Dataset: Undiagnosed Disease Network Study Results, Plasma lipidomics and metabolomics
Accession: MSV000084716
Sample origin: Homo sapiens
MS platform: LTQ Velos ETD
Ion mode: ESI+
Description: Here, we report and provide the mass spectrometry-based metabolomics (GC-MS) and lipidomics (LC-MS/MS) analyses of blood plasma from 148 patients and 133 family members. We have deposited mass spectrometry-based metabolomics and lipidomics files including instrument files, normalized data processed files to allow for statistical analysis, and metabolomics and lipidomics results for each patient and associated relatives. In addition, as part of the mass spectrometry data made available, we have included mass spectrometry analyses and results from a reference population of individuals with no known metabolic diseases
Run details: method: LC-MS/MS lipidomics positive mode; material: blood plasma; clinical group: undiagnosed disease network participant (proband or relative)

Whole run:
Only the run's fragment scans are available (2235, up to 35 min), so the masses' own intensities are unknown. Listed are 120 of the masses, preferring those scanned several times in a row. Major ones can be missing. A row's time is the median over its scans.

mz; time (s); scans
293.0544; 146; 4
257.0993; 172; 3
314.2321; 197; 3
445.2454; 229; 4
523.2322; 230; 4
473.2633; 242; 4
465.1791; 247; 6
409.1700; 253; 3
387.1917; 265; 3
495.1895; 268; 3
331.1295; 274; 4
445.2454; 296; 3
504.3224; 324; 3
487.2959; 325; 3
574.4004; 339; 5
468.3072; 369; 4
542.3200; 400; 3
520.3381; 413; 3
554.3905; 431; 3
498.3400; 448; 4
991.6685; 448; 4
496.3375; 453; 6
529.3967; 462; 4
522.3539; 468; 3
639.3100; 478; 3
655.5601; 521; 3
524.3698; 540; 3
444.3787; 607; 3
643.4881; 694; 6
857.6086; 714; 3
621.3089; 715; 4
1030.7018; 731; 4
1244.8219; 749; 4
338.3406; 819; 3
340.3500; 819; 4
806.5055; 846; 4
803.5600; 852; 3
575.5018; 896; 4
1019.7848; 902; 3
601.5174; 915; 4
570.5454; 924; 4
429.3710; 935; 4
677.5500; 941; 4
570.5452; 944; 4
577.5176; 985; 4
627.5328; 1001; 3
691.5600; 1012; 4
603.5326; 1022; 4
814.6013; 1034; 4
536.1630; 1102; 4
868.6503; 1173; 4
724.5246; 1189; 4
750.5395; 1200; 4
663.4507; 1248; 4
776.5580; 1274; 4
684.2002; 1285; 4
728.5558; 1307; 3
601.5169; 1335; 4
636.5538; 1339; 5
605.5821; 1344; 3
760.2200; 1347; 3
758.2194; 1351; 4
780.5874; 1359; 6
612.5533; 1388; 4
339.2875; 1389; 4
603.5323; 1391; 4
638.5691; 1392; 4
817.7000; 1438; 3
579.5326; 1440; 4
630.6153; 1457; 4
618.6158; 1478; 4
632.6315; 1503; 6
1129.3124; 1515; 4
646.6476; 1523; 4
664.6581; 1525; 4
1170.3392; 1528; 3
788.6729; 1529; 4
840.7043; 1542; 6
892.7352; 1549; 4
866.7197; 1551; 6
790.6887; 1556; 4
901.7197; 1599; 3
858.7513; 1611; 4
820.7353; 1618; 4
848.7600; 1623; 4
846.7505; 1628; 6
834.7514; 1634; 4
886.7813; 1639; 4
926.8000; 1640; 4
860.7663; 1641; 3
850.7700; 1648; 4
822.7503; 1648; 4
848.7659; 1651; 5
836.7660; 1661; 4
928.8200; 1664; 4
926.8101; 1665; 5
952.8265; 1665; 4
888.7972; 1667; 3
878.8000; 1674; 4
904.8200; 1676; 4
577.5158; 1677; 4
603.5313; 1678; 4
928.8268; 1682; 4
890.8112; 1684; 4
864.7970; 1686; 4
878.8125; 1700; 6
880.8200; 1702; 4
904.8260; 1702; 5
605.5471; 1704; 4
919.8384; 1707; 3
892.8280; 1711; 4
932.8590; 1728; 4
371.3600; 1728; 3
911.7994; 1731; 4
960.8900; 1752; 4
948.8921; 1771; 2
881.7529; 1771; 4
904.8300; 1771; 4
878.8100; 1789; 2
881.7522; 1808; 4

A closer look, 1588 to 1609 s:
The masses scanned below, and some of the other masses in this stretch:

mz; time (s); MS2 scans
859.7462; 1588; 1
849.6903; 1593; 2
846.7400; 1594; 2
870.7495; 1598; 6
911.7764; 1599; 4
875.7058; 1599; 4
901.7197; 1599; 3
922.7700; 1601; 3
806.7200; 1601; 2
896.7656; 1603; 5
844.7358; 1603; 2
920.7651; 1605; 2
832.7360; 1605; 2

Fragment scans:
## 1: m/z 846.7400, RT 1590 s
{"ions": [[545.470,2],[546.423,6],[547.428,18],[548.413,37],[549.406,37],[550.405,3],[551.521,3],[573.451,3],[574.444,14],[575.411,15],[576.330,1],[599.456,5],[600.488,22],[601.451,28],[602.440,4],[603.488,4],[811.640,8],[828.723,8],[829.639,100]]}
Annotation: Ion formula probably C53H98NO6+. The selected precursor is its M+2 isotope peak.

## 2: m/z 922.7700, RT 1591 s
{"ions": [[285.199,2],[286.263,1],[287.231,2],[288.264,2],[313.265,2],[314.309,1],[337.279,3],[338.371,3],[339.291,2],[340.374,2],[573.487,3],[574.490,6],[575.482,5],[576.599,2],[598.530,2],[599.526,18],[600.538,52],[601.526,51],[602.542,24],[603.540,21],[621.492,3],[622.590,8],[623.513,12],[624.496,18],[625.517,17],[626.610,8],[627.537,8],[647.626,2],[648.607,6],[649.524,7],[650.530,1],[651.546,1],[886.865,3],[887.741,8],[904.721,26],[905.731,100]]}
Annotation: Ion formula probably C59H102NO6+. The selected precursor is its M+2 isotope peak.

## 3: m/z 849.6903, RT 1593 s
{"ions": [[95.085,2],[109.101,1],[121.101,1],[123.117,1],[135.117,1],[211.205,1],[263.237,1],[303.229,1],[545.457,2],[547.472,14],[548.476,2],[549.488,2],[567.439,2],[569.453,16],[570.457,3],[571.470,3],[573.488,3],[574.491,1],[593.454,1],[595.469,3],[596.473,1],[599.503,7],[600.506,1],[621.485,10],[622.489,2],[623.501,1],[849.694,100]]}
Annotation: Ion formula probably C53H94NaO6+.
Annotated peaks:
849.694 precursor
621.485 C39H66NaO4+
599.503 C39H67O4+
593.454 C37H62NaO4+
573.488 C37H65O4+
549.488 C35H65O4+
547.472 C35H63O4+
545.457 C35H61O4+
303.229 C18H32NaO2+
263.237 C18H31O+
211.205 C14H27O+
135.117 C10H15+
123.117 C9H15+
121.101 C9H13+
109.101 C8H13+
95.085 C7H11+

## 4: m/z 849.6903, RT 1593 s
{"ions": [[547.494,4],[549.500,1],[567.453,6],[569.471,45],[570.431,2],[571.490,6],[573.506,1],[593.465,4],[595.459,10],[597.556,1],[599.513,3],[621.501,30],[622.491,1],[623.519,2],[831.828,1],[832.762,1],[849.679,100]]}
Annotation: The ion is C53H94NaO6+. This scan alone may not settle the call.

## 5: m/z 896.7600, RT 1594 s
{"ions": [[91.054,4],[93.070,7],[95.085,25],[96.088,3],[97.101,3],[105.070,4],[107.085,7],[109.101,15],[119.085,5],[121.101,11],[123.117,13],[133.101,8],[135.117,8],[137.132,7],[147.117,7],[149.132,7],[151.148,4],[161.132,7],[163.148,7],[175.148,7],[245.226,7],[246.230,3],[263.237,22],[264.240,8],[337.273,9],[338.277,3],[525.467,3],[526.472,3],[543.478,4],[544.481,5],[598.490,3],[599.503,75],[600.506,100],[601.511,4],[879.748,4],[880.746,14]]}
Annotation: Ion formula probably C57H102NO6+.
Annotated peaks:
880.746 C57H100O6+•
599.503 C39H67O4+
543.478 C36H63O3+
337.273 C21H37O3+
263.237 C18H31O+
245.226 C18H29+
175.148 C13H19+
163.148 C12H19+
161.132 C12H17+
149.132 C11H17+
147.117 C11H15+
137.132 C10H17+
135.117 C10H15+
133.101 C10H13+
123.117 C9H15+
121.101 C9H13+
119.085 C9H11+
109.101 C8H13+
107.085 C8H11+
95.085 C7H11+
93.070 C7H9+

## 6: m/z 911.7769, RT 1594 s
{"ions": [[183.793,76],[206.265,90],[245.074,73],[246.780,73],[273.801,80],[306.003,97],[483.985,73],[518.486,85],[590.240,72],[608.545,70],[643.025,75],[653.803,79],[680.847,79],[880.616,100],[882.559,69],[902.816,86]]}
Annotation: Ion formula probably C57H103N2O6+. Another ion of the same compound would help confirm this.

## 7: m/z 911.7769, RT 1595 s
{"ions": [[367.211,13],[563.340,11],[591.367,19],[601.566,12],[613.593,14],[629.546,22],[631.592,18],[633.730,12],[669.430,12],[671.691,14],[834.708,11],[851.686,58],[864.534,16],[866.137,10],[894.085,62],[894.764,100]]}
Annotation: Ion formula probably C57H103N2O6+. Another ion of the same compound would help confirm this.

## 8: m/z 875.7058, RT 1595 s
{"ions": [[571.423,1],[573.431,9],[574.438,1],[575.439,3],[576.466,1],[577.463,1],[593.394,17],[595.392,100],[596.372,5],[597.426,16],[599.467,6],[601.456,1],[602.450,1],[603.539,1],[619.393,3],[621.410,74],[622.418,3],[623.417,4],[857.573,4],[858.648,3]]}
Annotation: Ion formula probably C55H96NaO6+.
Annotated peaks:
621.410 C37H58NaO6+
599.467 C38H63O5+
595.392 C35H56NaO6+

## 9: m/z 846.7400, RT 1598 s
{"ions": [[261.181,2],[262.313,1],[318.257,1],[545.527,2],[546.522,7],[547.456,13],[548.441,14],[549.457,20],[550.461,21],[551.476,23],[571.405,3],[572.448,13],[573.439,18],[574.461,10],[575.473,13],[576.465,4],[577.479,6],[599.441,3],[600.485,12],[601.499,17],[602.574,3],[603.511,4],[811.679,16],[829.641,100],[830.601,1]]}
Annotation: Ion formula probably C53H98NO6+. The selected precursor is its M+2 isotope peak.

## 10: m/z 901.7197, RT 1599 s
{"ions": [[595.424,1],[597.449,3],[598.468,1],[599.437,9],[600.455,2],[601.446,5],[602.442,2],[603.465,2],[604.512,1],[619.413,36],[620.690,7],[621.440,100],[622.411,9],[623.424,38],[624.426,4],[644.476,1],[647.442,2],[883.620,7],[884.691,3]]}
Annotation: The ion is C57H98NaO6+. This scan alone may not settle the call.

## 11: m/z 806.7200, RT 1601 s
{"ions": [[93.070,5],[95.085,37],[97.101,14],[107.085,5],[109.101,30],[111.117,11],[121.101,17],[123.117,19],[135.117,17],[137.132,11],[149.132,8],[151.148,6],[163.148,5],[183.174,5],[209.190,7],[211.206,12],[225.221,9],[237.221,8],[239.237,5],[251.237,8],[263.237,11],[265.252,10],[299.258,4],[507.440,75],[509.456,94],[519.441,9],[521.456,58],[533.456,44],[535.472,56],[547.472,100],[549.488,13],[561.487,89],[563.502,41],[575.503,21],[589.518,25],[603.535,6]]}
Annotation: [M+NH4]+ of TG 47:2, C50H92O6 (rule-based lipid annotation). Sum composition; the individual chains are not resolved.
Annotated peaks:
603.535 C39H71O4+
589.518 C38H69O4+
575.503 C37H67O4+
563.502 C36H67O4+
561.487 C36H65O4+
549.488 C35H65O4+
547.472 C35H63O4+
535.472 C34H63O4+
533.456 C34H61O4+
521.456 C33H61O4+
519.441 C33H59O4+
509.456 C32H61O4+
507.440 C32H59O4+
299.258 C18H35O3+
265.252 C18H33O+
263.237 C18H31O+
251.237 C17H31O+
239.237 C16H31O+
237.221 C16H29O+
225.221 C15H29O+
211.206 C14H27O+
209.190 C14H25O+
183.174 C12H23O+
163.148 C12H19+
151.148 C11H19+
149.132 C11H17+
137.132 C10H17+
135.117 C10H15+
123.117 C9H15+
121.101 C9H13+
111.117 C8H15+
109.101 C8H13+
107.085 C8H11+
97.101 C7H13+
95.085 C7H11+
93.070 C7H9+

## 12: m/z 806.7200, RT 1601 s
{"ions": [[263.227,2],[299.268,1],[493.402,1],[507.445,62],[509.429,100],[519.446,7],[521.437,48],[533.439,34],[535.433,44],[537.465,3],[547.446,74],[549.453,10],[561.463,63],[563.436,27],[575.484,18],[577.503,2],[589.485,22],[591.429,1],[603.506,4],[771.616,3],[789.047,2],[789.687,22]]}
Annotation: Ion formula probably C50H96NO6+. Some main peaks are unassigned, so the spectrum may be mixed.

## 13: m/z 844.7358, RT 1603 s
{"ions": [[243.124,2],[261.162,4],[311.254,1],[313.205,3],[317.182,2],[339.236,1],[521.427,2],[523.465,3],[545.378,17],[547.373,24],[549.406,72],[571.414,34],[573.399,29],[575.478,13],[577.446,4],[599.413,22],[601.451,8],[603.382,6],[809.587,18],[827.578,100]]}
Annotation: Ion formula probably C53H98NO6+. Some main peaks are unassigned, so the spectrum may be mixed.

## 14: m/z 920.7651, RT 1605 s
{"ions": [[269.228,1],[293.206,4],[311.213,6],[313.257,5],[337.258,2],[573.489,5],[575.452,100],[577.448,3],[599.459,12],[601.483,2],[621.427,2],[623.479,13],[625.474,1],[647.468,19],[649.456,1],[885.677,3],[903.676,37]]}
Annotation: Ion formula probably C59H102NO6+. Class: Glycerolipids.
Annotated peaks:
575.452 C35H61NO5+•
573.489 C37H65O4+

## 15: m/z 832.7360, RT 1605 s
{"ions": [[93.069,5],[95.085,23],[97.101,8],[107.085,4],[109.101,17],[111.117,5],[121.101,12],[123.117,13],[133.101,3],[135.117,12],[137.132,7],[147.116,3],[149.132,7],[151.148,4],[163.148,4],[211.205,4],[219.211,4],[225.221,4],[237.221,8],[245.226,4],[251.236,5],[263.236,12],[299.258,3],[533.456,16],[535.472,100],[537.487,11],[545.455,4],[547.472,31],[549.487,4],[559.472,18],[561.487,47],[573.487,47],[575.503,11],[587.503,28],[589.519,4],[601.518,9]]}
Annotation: Level 3: TG 49:3 | C52H94O6 | [M+NH4]+.
Annotated peaks:
601.518 C39H69O4+
589.519 C38H69O4+
587.503 C38H67O4+
575.503 C37H67O4+
573.487 C37H65O4+
561.487 C36H65O4+
559.472 C36H63O4+
547.472 C35H63O4+
545.455 C35H61O4+
537.487 C34H65O4+
535.472 C34H63O4+
533.456 C34H61O4+
263.236 C18H31O+
251.236 C17H31O+
245.226 C18H29+
237.221 C16H29O+
225.221 C15H29O+
211.205 C14H27O+
163.148 C12H19+
149.132 C11H17+
137.132 C10H17+
135.117 C10H15+
123.117 C9H15+
121.101 C9H13+
111.117 C8H15+
109.101 C8H13+
97.101 C7H13+
95.085 C7H11+
93.069 C7H9+

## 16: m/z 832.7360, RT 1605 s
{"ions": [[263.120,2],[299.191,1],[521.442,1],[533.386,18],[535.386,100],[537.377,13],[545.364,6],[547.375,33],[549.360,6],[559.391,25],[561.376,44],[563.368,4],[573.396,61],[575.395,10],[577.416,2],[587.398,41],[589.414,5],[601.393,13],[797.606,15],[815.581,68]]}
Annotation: Ion formula probably C52H98NO6+. Some main peaks are unassigned, so the spectrum may be mixed.

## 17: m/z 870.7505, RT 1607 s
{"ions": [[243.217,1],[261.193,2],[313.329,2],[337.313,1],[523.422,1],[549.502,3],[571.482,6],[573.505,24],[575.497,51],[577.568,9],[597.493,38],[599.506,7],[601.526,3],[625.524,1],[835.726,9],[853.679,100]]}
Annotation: The ion is C55H100NO6+. Some main peaks are unassigned, so the spectrum may be mixed.

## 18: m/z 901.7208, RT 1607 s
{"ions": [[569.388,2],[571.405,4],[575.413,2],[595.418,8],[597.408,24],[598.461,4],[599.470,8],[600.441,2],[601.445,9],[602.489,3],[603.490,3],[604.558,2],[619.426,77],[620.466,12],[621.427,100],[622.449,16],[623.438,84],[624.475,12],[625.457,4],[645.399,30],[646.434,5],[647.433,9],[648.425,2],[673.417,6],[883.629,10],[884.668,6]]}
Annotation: The ion is C57H98NaO6+. This scan alone may not settle the call.

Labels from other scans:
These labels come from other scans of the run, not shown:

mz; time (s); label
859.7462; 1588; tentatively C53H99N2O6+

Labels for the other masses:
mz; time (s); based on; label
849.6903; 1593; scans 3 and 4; tentatively C53H94NaO6+
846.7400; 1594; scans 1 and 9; perhaps an isotope peak of C53H98NO6+
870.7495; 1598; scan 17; probably C55H100NO6+ (the spectrum may be mixed)
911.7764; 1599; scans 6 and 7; tentatively C57H103N2O6+
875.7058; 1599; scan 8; tentatively C55H96NaO6+
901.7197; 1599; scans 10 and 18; probably C57H98NaO6+
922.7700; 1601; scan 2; perhaps an isotope peak of C59H102NO6+
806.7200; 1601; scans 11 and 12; TG 47:2, C50H92O6 [M+NH4]+
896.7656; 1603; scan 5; tentatively C57H102NO6+
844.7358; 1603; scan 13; tentatively C53H98NO6+ (the spectrum may be mixed)
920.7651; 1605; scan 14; tentatively C59H102NO6+
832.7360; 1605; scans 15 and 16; TG 49:3, C52H94O6 [M+NH4]+